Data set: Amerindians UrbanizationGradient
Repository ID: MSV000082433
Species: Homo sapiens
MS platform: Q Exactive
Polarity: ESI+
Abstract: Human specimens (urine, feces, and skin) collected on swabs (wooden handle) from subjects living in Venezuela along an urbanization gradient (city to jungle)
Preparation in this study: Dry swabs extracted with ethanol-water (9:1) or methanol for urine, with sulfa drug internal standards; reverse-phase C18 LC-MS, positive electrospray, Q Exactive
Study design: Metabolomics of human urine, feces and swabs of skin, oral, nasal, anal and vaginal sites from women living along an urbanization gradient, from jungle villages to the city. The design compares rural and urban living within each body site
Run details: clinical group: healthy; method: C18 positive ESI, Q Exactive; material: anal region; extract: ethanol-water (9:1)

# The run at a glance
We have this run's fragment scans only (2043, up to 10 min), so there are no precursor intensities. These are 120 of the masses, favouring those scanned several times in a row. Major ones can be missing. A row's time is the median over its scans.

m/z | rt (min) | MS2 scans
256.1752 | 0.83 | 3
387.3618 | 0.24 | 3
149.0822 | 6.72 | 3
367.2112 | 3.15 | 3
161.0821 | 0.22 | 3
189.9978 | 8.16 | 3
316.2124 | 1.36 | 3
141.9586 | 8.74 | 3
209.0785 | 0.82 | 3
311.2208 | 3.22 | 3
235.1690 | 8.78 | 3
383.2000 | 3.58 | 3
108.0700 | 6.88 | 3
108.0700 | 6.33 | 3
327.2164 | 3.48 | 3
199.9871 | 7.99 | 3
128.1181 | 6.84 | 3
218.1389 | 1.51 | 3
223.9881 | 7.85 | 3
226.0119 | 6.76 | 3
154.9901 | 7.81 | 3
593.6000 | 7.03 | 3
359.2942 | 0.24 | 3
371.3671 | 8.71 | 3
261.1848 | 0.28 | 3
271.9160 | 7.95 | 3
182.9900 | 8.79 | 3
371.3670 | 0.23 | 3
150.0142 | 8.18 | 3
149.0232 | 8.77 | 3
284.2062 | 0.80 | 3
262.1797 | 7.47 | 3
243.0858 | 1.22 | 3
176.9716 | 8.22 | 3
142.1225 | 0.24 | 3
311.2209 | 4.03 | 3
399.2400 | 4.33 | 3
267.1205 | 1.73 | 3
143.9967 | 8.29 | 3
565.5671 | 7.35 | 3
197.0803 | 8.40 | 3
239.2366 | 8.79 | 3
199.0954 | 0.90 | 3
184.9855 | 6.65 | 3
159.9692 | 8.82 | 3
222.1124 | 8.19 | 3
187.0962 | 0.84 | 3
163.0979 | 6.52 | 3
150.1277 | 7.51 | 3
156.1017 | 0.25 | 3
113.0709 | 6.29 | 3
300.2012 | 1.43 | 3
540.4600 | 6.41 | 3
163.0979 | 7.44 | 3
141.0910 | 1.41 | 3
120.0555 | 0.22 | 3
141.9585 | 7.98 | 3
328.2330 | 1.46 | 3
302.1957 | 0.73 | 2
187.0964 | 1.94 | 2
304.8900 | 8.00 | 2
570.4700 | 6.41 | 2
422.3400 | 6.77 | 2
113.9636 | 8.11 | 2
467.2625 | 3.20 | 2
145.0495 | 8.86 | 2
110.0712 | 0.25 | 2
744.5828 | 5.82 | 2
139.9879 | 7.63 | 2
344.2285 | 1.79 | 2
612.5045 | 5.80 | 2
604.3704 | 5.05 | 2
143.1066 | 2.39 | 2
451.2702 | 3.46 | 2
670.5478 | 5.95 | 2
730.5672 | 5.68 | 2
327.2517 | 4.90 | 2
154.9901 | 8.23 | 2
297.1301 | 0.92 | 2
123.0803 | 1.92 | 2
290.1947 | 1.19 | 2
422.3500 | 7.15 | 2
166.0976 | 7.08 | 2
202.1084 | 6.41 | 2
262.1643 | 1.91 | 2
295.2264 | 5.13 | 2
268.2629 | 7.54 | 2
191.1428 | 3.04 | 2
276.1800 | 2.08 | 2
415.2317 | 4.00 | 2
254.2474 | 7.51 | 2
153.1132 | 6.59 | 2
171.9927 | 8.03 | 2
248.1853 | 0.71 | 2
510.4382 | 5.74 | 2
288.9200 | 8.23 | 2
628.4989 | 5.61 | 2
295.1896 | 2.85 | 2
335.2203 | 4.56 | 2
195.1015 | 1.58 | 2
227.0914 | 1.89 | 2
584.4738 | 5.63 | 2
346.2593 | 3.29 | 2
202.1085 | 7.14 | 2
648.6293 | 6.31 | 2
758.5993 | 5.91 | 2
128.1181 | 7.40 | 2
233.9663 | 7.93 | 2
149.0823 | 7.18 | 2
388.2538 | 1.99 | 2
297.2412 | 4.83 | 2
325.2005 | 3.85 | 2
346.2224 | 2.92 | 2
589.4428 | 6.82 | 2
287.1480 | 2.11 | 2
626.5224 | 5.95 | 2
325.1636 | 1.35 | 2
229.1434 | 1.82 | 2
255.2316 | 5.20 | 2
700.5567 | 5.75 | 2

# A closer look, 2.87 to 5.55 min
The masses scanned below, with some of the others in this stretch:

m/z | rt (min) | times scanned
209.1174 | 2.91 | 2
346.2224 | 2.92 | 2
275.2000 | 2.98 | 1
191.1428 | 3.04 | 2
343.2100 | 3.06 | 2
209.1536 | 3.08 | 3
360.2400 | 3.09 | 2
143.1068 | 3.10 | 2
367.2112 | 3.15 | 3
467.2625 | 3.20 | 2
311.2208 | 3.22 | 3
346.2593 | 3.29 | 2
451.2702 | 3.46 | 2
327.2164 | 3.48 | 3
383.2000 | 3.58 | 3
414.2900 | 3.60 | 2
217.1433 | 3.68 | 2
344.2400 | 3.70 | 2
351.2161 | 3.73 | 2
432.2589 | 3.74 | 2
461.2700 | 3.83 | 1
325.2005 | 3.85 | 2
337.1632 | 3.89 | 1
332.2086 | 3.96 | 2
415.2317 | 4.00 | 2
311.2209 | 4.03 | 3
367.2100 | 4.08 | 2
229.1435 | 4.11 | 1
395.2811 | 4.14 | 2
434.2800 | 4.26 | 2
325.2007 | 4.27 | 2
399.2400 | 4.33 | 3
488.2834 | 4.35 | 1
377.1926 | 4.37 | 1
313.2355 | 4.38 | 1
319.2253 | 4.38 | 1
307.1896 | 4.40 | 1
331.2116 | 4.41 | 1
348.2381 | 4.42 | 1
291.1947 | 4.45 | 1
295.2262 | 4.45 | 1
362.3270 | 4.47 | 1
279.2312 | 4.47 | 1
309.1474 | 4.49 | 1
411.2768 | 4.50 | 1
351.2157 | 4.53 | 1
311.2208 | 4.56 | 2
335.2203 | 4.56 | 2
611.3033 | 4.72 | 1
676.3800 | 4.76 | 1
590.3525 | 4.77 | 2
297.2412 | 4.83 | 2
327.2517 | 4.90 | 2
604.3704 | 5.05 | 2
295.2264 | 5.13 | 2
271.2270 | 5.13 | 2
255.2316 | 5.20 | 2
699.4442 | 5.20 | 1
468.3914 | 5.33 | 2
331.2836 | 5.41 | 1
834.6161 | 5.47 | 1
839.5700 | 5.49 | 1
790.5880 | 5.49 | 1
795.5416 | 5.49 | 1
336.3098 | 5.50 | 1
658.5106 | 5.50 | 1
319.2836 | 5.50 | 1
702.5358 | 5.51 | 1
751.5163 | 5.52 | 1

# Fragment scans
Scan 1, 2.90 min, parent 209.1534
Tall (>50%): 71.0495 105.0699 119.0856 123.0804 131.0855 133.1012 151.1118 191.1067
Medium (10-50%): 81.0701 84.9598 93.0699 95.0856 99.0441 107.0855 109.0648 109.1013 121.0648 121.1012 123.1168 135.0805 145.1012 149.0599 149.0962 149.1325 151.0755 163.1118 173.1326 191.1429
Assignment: C13H21O2+; most likely C13H20O2 as [M+H]+. No structure assigned. (p = 0.82).
Ranked candidates for C13H20O2 [M+H]+:
- CC(=O)C=CC12OC1(C)CCCC2(C)C 4%
- CC(=O)C=CC1C(C)=CC(O)CC1(C)C 4%
- CC(=O)C=CC1C(C)=CCC(O)C1(C)C 3%
- none of these 89%
Peaks:
- 191.1429: C13H19O+
- 173.1326: C13H17+
- 163.1118: C11H15O+
- 151.1118: C10H15O+
- 151.0755: C9H11O2+
- 149.1325: C11H17+
- 149.0962: C10H13O+
- 145.1012: C11H13+
- 135.0805: C9H11O+
- 133.1012: C10H13+
- 131.0855: C10H11+
- 123.1168: C9H15+
- 121.0648: C8H9O+
- 119.0856: C9H11+
- 109.1013: C8H13+
- 109.0648: C7H9O+
- 107.0855: C8H11+
- 105.0699: C8H9+
- 99.0441: C5H7O2+
- 95.0856: C7H11+
- 93.0699: C7H9+
- 81.0701: C6H9+
- 71.0495: C4H7O+

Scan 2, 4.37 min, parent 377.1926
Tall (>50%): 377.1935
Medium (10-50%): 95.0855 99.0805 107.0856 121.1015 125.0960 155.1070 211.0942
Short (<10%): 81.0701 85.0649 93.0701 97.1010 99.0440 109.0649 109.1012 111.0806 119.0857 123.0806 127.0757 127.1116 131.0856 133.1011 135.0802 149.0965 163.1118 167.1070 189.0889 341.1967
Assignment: Ion formula C19H30NaO6+; adduct and structure open. This ion alone may not settle the call. (p = 0.94).
Peaks:
- 377.1935: C19H30NaO6+ precursor
- 341.1967: C18H29O6+
- 211.0942: C9H16NaO4+
- 189.0889: C10H14NaO2+
- 167.1070: C10H15O2+
- 163.1118: C11H15O+
- 155.1070: C9H15O2+
- 149.0965: C10H13O+
- 135.0802: C9H11O+
- 133.1011: C10H13+
- 131.0856: C10H11+
- 127.1116: C8H15O+
- 127.0757: C7H11O2+
- 119.0857: C9H11+
- 111.0806: C7H11O+
- 109.1012: C8H13+
- 109.0649: C7H9O+
- 107.0856: C8H11+
- 99.0805: C6H11O+
- 99.0440: C5H7O2+
- 97.1010: C7H13+
- 95.0855: C7H11+
- 93.0701: C7H9+
- 85.0649: C5H9O+
- 81.0701: C6H9+

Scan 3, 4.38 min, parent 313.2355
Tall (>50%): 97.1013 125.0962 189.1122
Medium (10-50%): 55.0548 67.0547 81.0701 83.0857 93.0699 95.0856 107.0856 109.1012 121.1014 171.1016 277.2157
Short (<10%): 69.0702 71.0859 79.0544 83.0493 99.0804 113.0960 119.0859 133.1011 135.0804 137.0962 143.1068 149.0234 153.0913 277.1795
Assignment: Level 3: related to FA 18:2;O, with +O (+15.9949 Da). Ion C18H33O4+, neutral C18H32O4. The scaffold is a hypothesis.
Peaks:
- 277.2157: C18H29O2+
- 189.1122: C9H17O4+
- 137.0962: C9H13O+
- 135.0804: C9H11O+
- 133.1011: C10H13+
- 119.0859: C9H11+
- 113.0960: C7H13O+
- 109.1012: C8H13+
- 107.0856: C8H11+
- 99.0804: C6H11O+
- 97.1013: C7H13+
- 95.0856: C7H11+
- 93.0699: C7H9+
- 83.0857: C6H11+
- 83.0493: C5H7O+
- 81.0701: C6H9+
- 79.0544: C6H7+
- 71.0859: C5H11+
- 69.0702: C5H9+
- 67.0547: C5H7+
- 55.0548: C4H7+

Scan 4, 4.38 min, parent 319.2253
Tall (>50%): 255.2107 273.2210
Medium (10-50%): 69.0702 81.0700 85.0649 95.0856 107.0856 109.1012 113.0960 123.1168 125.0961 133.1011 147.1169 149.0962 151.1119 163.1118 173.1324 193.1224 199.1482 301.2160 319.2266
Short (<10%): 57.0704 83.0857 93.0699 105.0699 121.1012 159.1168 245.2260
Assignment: Ion formula C20H31O3+; adduct and structure open. (p = 1.00). Class: Prenol lipids.
Peaks:
- 319.2266: C20H31O3+ precursor
- 301.2160: C20H29O2+
- 273.2210: C19H29O+
- 255.2107: C19H27+
- 245.2260: C18H29+
- 199.1482: C15H19+
- 193.1224: C12H17O2+
- 173.1324: C13H17+
- 163.1118: C11H15O+
- 159.1168: C12H15+
- 151.1119: C10H15O+
- 149.0962: C10H13O+
- 147.1169: C11H15+
- 133.1011: C10H13+
- 123.1168: C9H15+
- 113.0960: C7H13O+
- 109.1012: C8H13+
- 107.0856: C8H11+
- 105.0699: C8H9+
- 95.0856: C7H11+
- 93.0699: C7H9+
- 85.0649: C5H9O+
- 83.0857: C6H11+
- 81.0700: C6H9+
- 69.0702: C5H9+
- 57.0704: C4H9+

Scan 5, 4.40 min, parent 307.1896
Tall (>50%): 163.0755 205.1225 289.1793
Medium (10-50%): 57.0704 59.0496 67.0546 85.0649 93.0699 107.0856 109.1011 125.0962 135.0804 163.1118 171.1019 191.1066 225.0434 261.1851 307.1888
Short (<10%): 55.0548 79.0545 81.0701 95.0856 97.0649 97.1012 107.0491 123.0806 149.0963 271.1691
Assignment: Ion formula C18H27O4+; adduct and structure open. (p = 1.00).
Peaks:
- 307.1888: C18H27O4+ precursor
- 289.1793: C18H25O3+
- 271.1691: C18H23O2+
- 261.1851: C17H25O2+
- 205.1225: C13H17O2+
- 191.1066: C12H15O2+
- 171.1019: C9H15O3+
- 163.1118: C11H15O+
- 163.0755: C10H11O2+
- 149.0963: C10H13O+
- 135.0804: C9H11O+
- 109.1011: C8H13+
- 107.0856: C8H11+
- 107.0491: C7H7O+
- 97.1012: C7H13+
- 97.0649: C6H9O+
- 95.0856: C7H11+
- 93.0699: C7H9+
- 85.0649: C5H9O+
- 81.0701: C6H9+
- 79.0545: C6H7+
- 67.0546: C5H7+
- 59.0496: C3H7O+
- 57.0704: C4H9+
- 55.0548: C4H7+

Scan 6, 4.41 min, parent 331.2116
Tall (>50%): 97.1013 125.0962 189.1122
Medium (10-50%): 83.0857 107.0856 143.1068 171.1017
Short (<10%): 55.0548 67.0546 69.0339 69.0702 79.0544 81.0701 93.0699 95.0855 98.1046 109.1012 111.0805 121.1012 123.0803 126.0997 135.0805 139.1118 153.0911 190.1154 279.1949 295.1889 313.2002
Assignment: C17H31O6+; most likely C17H30O6 as [M+H]+. No structure assigned. (p = 0.98).
Ranked candidates for C17H30O6 [M+H]+:
- O=C(O)CCCCCCCOC(=O)CCCCCCCC(=O)O (in silico) 10%
- none of these 90%
Peaks:
- 189.1122: C9H17O4+
- 171.1017: C9H15O3+
- 153.0911: C9H13O2+
- 143.1068: C8H15O2+
- 135.0805: C9H11O+
- 107.0856: C8H11+
- 97.1013: C7H13+
- 83.0857: C6H11+
- 81.0701: C6H9+
- 67.0546: C5H7+
- 55.0548: C4H7+

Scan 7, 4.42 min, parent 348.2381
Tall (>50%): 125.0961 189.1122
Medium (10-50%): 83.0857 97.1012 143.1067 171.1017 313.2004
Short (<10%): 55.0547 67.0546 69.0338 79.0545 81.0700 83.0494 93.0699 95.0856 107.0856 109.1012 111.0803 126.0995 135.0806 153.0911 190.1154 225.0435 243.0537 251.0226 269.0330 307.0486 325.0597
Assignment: Elutes with scan 6, and the two masses fit one molecule, C17H30O6, as [M+H]+ there and [M+NH4]+ here. So this ion is probably C17H34NO6+.
Peaks:
- 313.2004: C17H29O5+
- 189.1122: C9H17O4+
- 171.1017: C9H15O3+
- 153.0911: C9H13O2+
- 143.1067: C8H15O2+
- 135.0806: C9H11O+
- 107.0856: C8H11+
- 97.1012: C7H13+
- 83.0857: C6H11+
- 81.0700: C6H9+
- 55.0547: C4H7+

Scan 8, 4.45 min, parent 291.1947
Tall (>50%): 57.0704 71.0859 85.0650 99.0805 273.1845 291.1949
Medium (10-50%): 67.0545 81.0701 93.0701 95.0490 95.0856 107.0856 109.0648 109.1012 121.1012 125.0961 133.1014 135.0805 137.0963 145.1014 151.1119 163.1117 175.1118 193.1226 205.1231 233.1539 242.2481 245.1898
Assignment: Ion formula C18H27O3+; adduct and structure open. (p = 1.00).
Peaks:
- 291.1949: C18H27O3+ precursor
- 273.1845: C18H25O2+
- 245.1898: C17H25O+
- 233.1539: C15H21O2+
- 205.1231: C13H17O2+
- 193.1226: C12H17O2+
- 175.1118: C12H15O+
- 163.1117: C11H15O+
- 151.1119: C10H15O+
- 145.1014: C11H13+
- 137.0963: C9H13O+
- 135.0805: C9H11O+
- 133.1014: C10H13+
- 109.1012: C8H13+
- 109.0648: C7H9O+
- 107.0856: C8H11+
- 99.0805: C6H11O+
- 95.0856: C7H11+
- 95.0490: C6H7O+
- 93.0701: C7H9+
- 85.0650: C5H9O+
- 81.0701: C6H9+
- 71.0859: C5H11+
- 67.0545: C5H7+
- 57.0704: C4H9+

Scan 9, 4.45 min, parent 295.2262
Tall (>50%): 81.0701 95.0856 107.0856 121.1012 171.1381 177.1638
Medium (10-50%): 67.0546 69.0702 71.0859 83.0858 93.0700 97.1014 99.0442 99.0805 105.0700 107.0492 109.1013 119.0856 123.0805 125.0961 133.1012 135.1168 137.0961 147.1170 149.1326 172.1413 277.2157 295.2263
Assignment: Ion formula C18H31O3+; adduct and structure open. (p = 1.00).
Peaks:
- 295.2263: C18H31O3+ precursor
- 277.2157: C18H29O2+
- 177.1638: C13H21+
- 171.1381: C10H19O2+
- 149.1326: C11H17+
- 147.1170: C11H15+
- 137.0961: C9H13O+
- 135.1168: C10H15+
- 133.1012: C10H13+
- 119.0856: C9H11+
- 109.1013: C8H13+
- 107.0856: C8H11+
- 107.0492: C7H7O+
- 105.0700: C8H9+
- 99.0805: C6H11O+
- 99.0442: C5H7O2+
- 97.1014: C7H13+
- 95.0856: C7H11+
- 93.0700: C7H9+
- 83.0858: C6H11+
- 81.0701: C6H9+
- 71.0859: C5H11+
- 69.0702: C5H9+
- 67.0546: C5H7+

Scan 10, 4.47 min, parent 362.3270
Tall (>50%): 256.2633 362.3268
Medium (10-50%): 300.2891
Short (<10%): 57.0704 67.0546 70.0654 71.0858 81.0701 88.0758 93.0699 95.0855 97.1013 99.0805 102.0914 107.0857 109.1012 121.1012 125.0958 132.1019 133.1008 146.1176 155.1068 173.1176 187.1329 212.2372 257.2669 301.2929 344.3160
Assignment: C20H44NO4+; most likely C20H43NO4 as [M+H]+. No structure assigned. (p = 0.95).
Ranked candidates for C20H43NO4 [M+H]+:
- CCCCCCCCCCCCN(CCO)CCOCCOCCO (in silico) 15%
- CCCCCCCCCCCCN(CCOCCO)CCOCCO 6%
- none of these 79%
Peaks:
- 362.3268: C20H44NO4+ precursor
- 344.3160: C20H42NO3+
- 300.2891: C18H38NO2+
- 256.2633: C16H34NO+
- 146.1176: C7H16NO2+
- 102.0914: C5H12NO+
- 88.0758: C4H10NO+
- 70.0654: C4H8N+
- 57.0704: C4H9+

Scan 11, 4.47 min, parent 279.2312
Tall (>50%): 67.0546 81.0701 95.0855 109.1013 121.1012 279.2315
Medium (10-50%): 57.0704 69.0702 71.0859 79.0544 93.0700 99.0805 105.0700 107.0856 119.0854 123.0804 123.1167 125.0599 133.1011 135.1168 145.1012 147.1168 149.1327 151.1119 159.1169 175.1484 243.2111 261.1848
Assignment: Ion formula C18H31O2+; adduct and structure open. (p = 1.00). Class: Fatty Acyls.
Peaks:
- 279.2315: C18H31O2+ precursor
- 243.2111: C18H27+
- 175.1484: C13H19+
- 151.1119: C10H15O+
- 149.1327: C11H17+
- 147.1168: C11H15+
- 145.1012: C11H13+
- 135.1168: C10H15+
- 133.1011: C10H13+
- 125.0599: C7H9O2+
- 123.1167: C9H15+
- 119.0854: C9H11+
- 109.1013: C8H13+
- 107.0856: C8H11+
- 105.0700: C8H9+
- 99.0805: C6H11O+
- 95.0855: C7H11+
- 93.0700: C7H9+
- 81.0701: C6H9+
- 79.0544: C6H7+
- 71.0859: C5H11+
- 69.0702: C5H9+
- 67.0546: C5H7+
- 57.0704: C4H9+

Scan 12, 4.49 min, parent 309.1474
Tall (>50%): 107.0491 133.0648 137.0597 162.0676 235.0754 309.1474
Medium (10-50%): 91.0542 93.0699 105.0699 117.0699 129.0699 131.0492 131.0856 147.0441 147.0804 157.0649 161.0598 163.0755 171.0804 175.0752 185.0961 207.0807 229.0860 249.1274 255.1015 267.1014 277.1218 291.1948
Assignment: Ion formula C20H21O3+; adduct and structure open. (p = 0.98).
Peaks:
- 309.1474: C20H21O3+ precursor
- 277.1218: C19H17O2+
- 267.1014: C17H15O3+
- 255.1015: C16H15O3+
- 249.1274: C18H17O+
- 235.0754: C16H11O2+
- 229.0860: C14H13O3+
- 207.0807: C15H11O+
- 185.0961: C13H13O+
- 175.0752: C11H11O2+
- 171.0804: C12H11O+
- 163.0755: C10H11O2+
- 162.0676: C10H10O2+•
- 161.0598: C10H9O2+
- 157.0649: C11H9O+
- 147.0804: C10H11O+
- 147.0441: C9H7O2+
- 137.0597: C8H9O2+
- 133.0648: C9H9O+
- 131.0856: C10H11+
- 131.0492: C9H7O+
- 129.0699: C10H9+
- 117.0699: C9H9+
- 107.0491: C7H7O+
- 105.0699: C8H9+
- 93.0699: C7H9+
- 91.0542: C7H7+

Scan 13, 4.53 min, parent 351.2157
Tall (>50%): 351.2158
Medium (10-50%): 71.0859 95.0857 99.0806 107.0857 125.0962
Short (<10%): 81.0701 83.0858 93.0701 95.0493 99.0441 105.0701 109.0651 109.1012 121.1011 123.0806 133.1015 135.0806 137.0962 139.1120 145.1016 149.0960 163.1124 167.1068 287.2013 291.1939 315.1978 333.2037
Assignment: Best ion formula, uncertain: C20H31O5+. (p = 0.77).
Peaks:
- 351.2158: C20H31O5+ precursor
- 291.1939: C18H27O3+
- 287.2013: C19H27O2+
- 167.1068: C10H15O2+
- 163.1124: C11H15O+
- 149.0960: C10H13O+
- 145.1016: C11H13+
- 139.1120: C9H15O+
- 137.0962: C9H13O+
- 135.0806: C9H11O+
- 133.1015: C10H13+
- 109.1012: C8H13+
- 109.0651: C7H9O+
- 107.0857: C8H11+
- 105.0701: C8H9+
- 99.0806: C6H11O+
- 99.0441: C5H7O2+
- 95.0857: C7H11+
- 95.0493: C6H7O+
- 93.0701: C7H9+
- 83.0858: C6H11+
- 81.0701: C6H9+
- 71.0859: C5H11+

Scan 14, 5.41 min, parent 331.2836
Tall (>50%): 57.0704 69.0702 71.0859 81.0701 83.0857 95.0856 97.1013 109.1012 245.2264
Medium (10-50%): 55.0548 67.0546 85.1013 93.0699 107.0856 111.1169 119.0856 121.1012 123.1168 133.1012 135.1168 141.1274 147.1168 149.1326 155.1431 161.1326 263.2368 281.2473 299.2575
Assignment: C19H39O4+; most likely C19H38O4 as [M+H]+. No structure assigned. (p = 0.98). Class: Fatty Acyls.
Ranked candidates for C19H38O4 [M+H]+:
- methyl 9,18-dihydroxyoctadecanoate, COC(=O)CCCCCCCC(O)CCCCCCCCCO 18%
- methyl 10,18-dihydroxyoctadecanoate, COC(=O)CCCCCCCCC(O)CCCCCCCCO 16%
- methyl 9,10-dihydroxyoctadecanoate, CCCCCCCCC(O)C(O)CCCCCCCC(=O)OC 4%
- none of these 62%
Peaks:
- 299.2575: C18H35O3+
- 281.2473: C18H33O2+
- 263.2368: C18H31O+
- 245.2264: C18H29+
- 161.1326: C12H17+
- 155.1431: C10H19O+
- 149.1326: C11H17+
- 147.1168: C11H15+
- 141.1274: C9H17O+
- 135.1168: C10H15+
- 133.1012: C10H13+
- 123.1168: C9H15+
- 119.0856: C9H11+
- 111.1169: C8H15+
- 109.1012: C8H13+
- 107.0856: C8H11+
- 97.1013: C7H13+
- 95.0856: C7H11+
- 93.0699: C7H9+
- 85.1013: C6H13+
- 83.0857: C6H11+
- 81.0701: C6H9+
- 71.0859: C5H11+
- 69.0702: C5H9+
- 67.0546: C5H7+
- 57.0704: C4H9+
- 55.0548: C4H7+

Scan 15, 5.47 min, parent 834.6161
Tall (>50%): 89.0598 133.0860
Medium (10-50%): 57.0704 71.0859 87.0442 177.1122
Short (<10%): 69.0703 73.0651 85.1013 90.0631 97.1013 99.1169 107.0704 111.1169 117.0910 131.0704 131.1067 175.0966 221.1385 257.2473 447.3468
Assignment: Tentatively CCCCCCCCCCCCCOCCOCCOCCOCCOCCOCCOCCOCCOCCOCCOCCOCCOCCOCCO or a related isomer (C41H84O15, [M+NH4]+). (p = 0.51). Class: Organooxygen compounds.
Ranked candidates for C41H84O15 [M+NH4]+:
- CCCCCCCCCCCCCOCCOCCOCCOCCOCCOCCOCCOCCOCCOCCOCCOCCOCCOCCO 37%
- CC(C)CCCCCCCCCCOCCOCCOCCOCCOCCOCCOCCOCCOCCOCCOCCOCCOCCOCCO 5%
- none of these 58%
Peaks:
- 177.1122: C8H17O4+
- 133.0860: C6H13O3+
- 131.0704: C6H11O3+
- 89.0598: C4H9O2+
- 87.0442: C4H7O2+
- 85.1013: C6H13+
- 73.0651: C4H9O+
- 71.0859: C5H11+
- 57.0704: C4H9+

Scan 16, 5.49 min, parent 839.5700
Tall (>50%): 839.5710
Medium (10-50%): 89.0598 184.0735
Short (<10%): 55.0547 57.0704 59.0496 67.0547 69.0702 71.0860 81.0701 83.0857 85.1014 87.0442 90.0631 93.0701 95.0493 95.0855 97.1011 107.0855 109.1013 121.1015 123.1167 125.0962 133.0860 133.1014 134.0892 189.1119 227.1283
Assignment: Comes out with scan 15, and together they fit one molecule, C41H84O15, as [M+NH4]+ there and [M+Na]+ here. Going by this scan only: Fragments with one fitting formula: 133.1014 C10H13+, 123.1167 C9H15+, 109.1013 C8H13+, 107.0855 C8H11+, 97.1011 C7H13+, 95.0855 C7H11+, 95.0493 C6H7O+, 93.0701 C7H9+, 89.0598 C4H9O2+, 87.0442 C4H7O2+, 85.1014 C6H13+, 83.0857 C6H11+, 81.0701 C6H9+, 71.0860 C5H11+, 69.0702 C5H9+, 67.0547 C5H7+, 59.0496 C3H7O+, 57.0704 C4H9+, 55.0547 C4H7+.

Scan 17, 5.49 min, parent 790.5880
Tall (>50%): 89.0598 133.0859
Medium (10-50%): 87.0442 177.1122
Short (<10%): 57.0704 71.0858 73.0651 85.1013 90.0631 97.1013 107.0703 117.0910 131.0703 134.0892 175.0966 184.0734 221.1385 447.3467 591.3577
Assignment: C39H84NO14+; most likely C39H80O14 as [M+NH4]+. No structure assigned. (p = 0.75). Class: Organooxygen compounds.
Peaks:
- 177.1122: C8H17O4+
- 133.0859: C6H13O3+
- 131.0703: C6H11O3+
- 89.0598: C4H9O2+
- 87.0442: C4H7O2+
- 85.1013: C6H13+
- 71.0858: C5H11+
- 57.0704: C4H9+

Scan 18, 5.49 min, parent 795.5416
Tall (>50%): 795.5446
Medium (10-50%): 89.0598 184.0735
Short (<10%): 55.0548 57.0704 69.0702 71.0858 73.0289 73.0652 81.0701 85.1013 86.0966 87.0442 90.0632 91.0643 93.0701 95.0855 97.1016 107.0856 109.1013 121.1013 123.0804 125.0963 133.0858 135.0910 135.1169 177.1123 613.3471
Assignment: Appears at about the same time as scan 17, and the two masses fit one molecule, C39H80O14, as [M+NH4]+ there and [M+Na]+ here. From this scan alone: Fragments with one fitting formula: 135.1169 C10H15+, 135.0910 C8H11N2+, 109.1013 C8H13+, 107.0856 C8H11+, 97.1016 C7H13+, 95.0855 C7H11+, 93.0701 C7H9+, 89.0598 C4H9O2+, 87.0442 C4H7O2+, 86.0966 C5H12N+, 85.1013 C6H13+, 81.0701 C6H9+, 73.0652 C4H9O+, 73.0289 C3H5O2+, 71.0858 C5H11+, 69.0702 C5H9+, 57.0704 C4H9+, 55.0548 C4H7+.

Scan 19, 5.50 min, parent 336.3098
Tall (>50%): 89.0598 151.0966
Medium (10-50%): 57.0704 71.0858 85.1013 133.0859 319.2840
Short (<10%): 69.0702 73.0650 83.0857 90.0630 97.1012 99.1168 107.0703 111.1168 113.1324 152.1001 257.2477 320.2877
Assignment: Likely Triethylene Glycol Monododecyl Ether, CCCCCCCCCCCCOCCOCCOCCO or a close isomer (C18H38O4, [M+NH4]+). (p = 0.71). Class: Organooxygen compounds.
Peaks:
- 319.2840: C18H39O4+
- 151.0966: C6H15O4+
- 107.0703: C4H11O3+
- 85.1013: C6H13+
- 71.0858: C5H11+
- 57.0704: C4H9+

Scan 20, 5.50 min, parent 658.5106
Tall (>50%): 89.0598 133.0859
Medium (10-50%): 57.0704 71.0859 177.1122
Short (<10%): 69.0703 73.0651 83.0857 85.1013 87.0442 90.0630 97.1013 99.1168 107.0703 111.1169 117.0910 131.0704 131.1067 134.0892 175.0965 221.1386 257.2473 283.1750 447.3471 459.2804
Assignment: Tentatively C13-Alcohol-10-ethoxylate, CCCCCCCCCCCCCOCCOCCOCCOCCOCCOCCOCCOCCOCCOCCO or a related isomer (C33H68O11, [M+NH4]+). (p = 0.52).
Ranked candidates for C33H68O11 [M+NH4]+:
- C13-Alcohol-10-ethoxylate, CCCCCCCCCCCCCOCCOCCOCCOCCOCCOCCOCCOCCOCCOCCO 38%
- CC(C)CCCCCCCCCCOCCOCCOCCOCCOCCOCCOCCOCCOCCOCCO 4%
- none of these 58%
Peaks:
- 459.2804: C20H43O11+
- 177.1122: C8H17O4+
- 133.0859: C6H13O3+
- 89.0598: C4H9O2+
- 87.0442: C4H7O2+
- 85.1013: C6H13+
- 71.0859: C5H11+
- 57.0704: C4H9+

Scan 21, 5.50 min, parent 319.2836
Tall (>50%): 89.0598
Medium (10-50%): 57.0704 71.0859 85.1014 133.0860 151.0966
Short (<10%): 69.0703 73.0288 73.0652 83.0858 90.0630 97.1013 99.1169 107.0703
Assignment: Comes out with scan 19, and the two masses fit one molecule, C18H38O4, as [M+NH4]+ there and [M+H]+ here. Neutral formula C18H38O4 ([M+H]+); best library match Triethylene Glycol Monododecyl Ether, SMILES O(CCOCCO)CCOCCCCCCCCCCCC. The spectrum does not place double bonds or branches.
Peaks:
- 151.0966: C6H15O4+
- 107.0703: C4H11O3+
- 99.1169: C7H15+
- 97.1013: C7H13+
- 85.1014: C6H13+
- 73.0652: C4H9O+
- 71.0859: C5H11+
- 57.0704: C4H9+

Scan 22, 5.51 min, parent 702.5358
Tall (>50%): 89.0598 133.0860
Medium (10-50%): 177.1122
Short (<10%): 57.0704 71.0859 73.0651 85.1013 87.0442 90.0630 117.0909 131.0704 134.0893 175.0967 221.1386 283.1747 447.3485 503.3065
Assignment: Best ion formula, uncertain: C35H76NO12+. (p = 0.58).
Ranked candidates for C35H72O12 [M+NH4]+:
- CCCCCCCCCCCCCOCCOCCOCCOCCOCCOCCOCCOCCOCCOCCOCCO 41%
- none of these 59%
Peaks:
- 177.1122: C8H17O4+
- 133.0860: C6H13O3+
- 89.0598: C4H9O2+
- 87.0442: C4H7O2+
- 85.1013: C6H13+
- 71.0859: C5H11+
- 57.0704: C4H9+

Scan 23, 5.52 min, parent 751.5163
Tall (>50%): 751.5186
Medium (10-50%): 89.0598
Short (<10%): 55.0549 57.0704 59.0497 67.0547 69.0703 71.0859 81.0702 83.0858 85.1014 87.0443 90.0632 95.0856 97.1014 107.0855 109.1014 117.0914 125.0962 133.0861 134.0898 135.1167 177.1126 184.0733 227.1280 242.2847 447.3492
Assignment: Best ion formula, uncertain: C37H76NaO13+. This ion alone may not settle the call. (p = 0.73).
Peaks:
- 751.5186: C37H76NaO13+ precursor
- 227.1280: C12H19O4+
- 177.1126: C8H17O4+
- 135.1167: C10H15+
- 133.0861: C6H13O3+
- 117.0914: C6H13O2+
- 109.1014: C8H13+
- 107.0855: C8H11+
- 97.1014: C7H13+
- 95.0856: C7H11+
- 89.0598: C4H9O2+
- 87.0443: C4H7O2+
- 85.1014: C6H13+
- 83.0858: C6H11+
- 81.0702: C6H9+
- 71.0859: C5H11+
- 69.0703: C5H9+
- 67.0547: C5H7+
- 59.0497: C3H7O+
- 57.0704: C4H9+
- 55.0549: C4H7+

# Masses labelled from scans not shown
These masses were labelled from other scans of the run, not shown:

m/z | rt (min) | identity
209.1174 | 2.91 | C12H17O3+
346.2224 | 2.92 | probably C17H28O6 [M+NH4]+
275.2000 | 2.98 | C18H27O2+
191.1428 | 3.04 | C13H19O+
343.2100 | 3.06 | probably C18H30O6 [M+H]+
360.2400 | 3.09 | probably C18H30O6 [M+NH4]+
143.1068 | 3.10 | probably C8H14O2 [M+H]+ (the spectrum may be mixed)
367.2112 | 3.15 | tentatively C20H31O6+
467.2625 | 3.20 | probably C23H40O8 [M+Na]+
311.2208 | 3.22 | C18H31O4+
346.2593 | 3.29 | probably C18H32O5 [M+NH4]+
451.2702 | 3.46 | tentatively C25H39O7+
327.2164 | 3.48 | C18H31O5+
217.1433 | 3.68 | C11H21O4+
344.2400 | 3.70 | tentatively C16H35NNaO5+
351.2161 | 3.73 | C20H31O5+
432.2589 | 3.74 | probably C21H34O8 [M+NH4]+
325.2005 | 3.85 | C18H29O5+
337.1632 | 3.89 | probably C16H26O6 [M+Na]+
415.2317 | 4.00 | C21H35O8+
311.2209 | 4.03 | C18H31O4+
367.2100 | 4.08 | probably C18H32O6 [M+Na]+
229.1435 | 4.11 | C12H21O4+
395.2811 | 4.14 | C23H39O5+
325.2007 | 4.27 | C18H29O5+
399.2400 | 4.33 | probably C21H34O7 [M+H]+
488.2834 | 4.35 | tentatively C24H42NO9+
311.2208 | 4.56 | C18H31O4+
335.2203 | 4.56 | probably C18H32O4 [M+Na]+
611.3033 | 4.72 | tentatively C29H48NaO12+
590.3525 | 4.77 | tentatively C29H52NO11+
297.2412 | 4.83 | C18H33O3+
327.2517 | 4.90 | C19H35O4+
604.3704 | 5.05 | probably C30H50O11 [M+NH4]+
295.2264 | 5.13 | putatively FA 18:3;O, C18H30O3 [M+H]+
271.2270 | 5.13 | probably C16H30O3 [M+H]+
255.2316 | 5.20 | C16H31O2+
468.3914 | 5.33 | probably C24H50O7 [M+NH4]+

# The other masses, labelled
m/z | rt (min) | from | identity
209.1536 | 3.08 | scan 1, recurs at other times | probably C13H20O2 [M+H]+ (perhaps background, or a peak's tail)
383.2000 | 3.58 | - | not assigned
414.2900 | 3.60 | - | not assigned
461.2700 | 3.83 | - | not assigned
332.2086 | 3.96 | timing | probably [M+NH4]+ of the molecule that gives 337.1632 (C16H26O6)
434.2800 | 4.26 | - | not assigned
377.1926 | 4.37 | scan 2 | probably C19H30NaO6+
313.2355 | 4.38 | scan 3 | C18H33O4+
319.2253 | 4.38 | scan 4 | C20H31O3+
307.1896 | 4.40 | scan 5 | C18H27O4+
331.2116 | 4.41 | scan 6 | probably C17H30O6 [M+H]+
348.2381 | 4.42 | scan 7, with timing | probably [M+NH4]+ of the molecule that gives 331.2116 (C17H30O6)
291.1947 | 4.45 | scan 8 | C18H27O3+
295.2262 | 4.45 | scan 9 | C18H31O3+
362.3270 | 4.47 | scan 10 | probably C20H43NO4 [M+H]+
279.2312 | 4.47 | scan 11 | C18H31O2+
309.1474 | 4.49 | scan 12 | C20H21O3+
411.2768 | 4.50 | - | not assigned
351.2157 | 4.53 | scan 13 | tentatively C20H31O5+
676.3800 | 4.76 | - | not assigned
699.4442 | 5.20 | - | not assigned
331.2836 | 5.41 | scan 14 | probably C19H38O4 [M+H]+
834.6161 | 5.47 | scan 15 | tentatively CCCCCCCCCCCCCOCCOCCOCCOCCOCCOCCOCCOCCOCCOCCOCCOCCOCCOCCO or an isomer, C41H84O15 [M+NH4]+, usually a lab contaminant
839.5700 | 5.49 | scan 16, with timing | probably [M+Na]+ of the molecule that gives 834.6161 (C41H84O15), usually a lab contaminant
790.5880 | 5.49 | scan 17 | probably C39H80O14 [M+NH4]+
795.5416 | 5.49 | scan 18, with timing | probably [M+Na]+ of the molecule that gives 790.5880 (C39H80O14)
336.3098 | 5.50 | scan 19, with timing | probably [M+NH4]+ of the molecule that gives 319.2836 (putatively Triethylene Glycol Monododecyl Ether or an isomer), usually a lab contaminant
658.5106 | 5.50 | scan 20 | tentatively C13-Alcohol-10-ethoxylate or an isomer, C33H68O11 [M+NH4]+, usually a lab contaminant
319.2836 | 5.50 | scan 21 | putatively Triethylene Glycol Monododecyl Ether or an isomer, C18H38O4 [M+H]+, usually a lab contaminant
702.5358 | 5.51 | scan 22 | tentatively C35H76NO12+
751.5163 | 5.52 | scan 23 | tentatively C37H76NaO13+

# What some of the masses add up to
- At 3.89 min, 2 masses probably come from one molecule, C16H26O6: 337.1632 [M+Na]+ and 332.2086 [M+NH4]+.
- At 4.41 min, 2 masses probably come from one molecule, C17H30O6: 331.2116 [M+H]+ and 348.2381 [M+NH4]+.
- At 5.47 min, 2 masses probably come from one molecule, tentatively CCCCCCCCCCCCCOCCOCCOCCOCCOCCOCCOCCOCCOCCOCCOCCOCCOCCOCCO or an isomer (C41H84O15), usually a lab contaminant: 834.6161 [M+NH4]+ and 839.5700 [M+Na]+.
- At 5.49 min, 2 masses probably come from one molecule, C39H80O14: 790.5880 [M+NH4]+ and 795.5416 [M+Na]+.
- At 5.50 min, 2 masses probably come from one molecule, putatively Triethylene Glycol Monododecyl Ether or an isomer (C18H38O4), usually a lab contaminant: 319.2836 [M+H]+ and 336.3098 [M+NH4]+.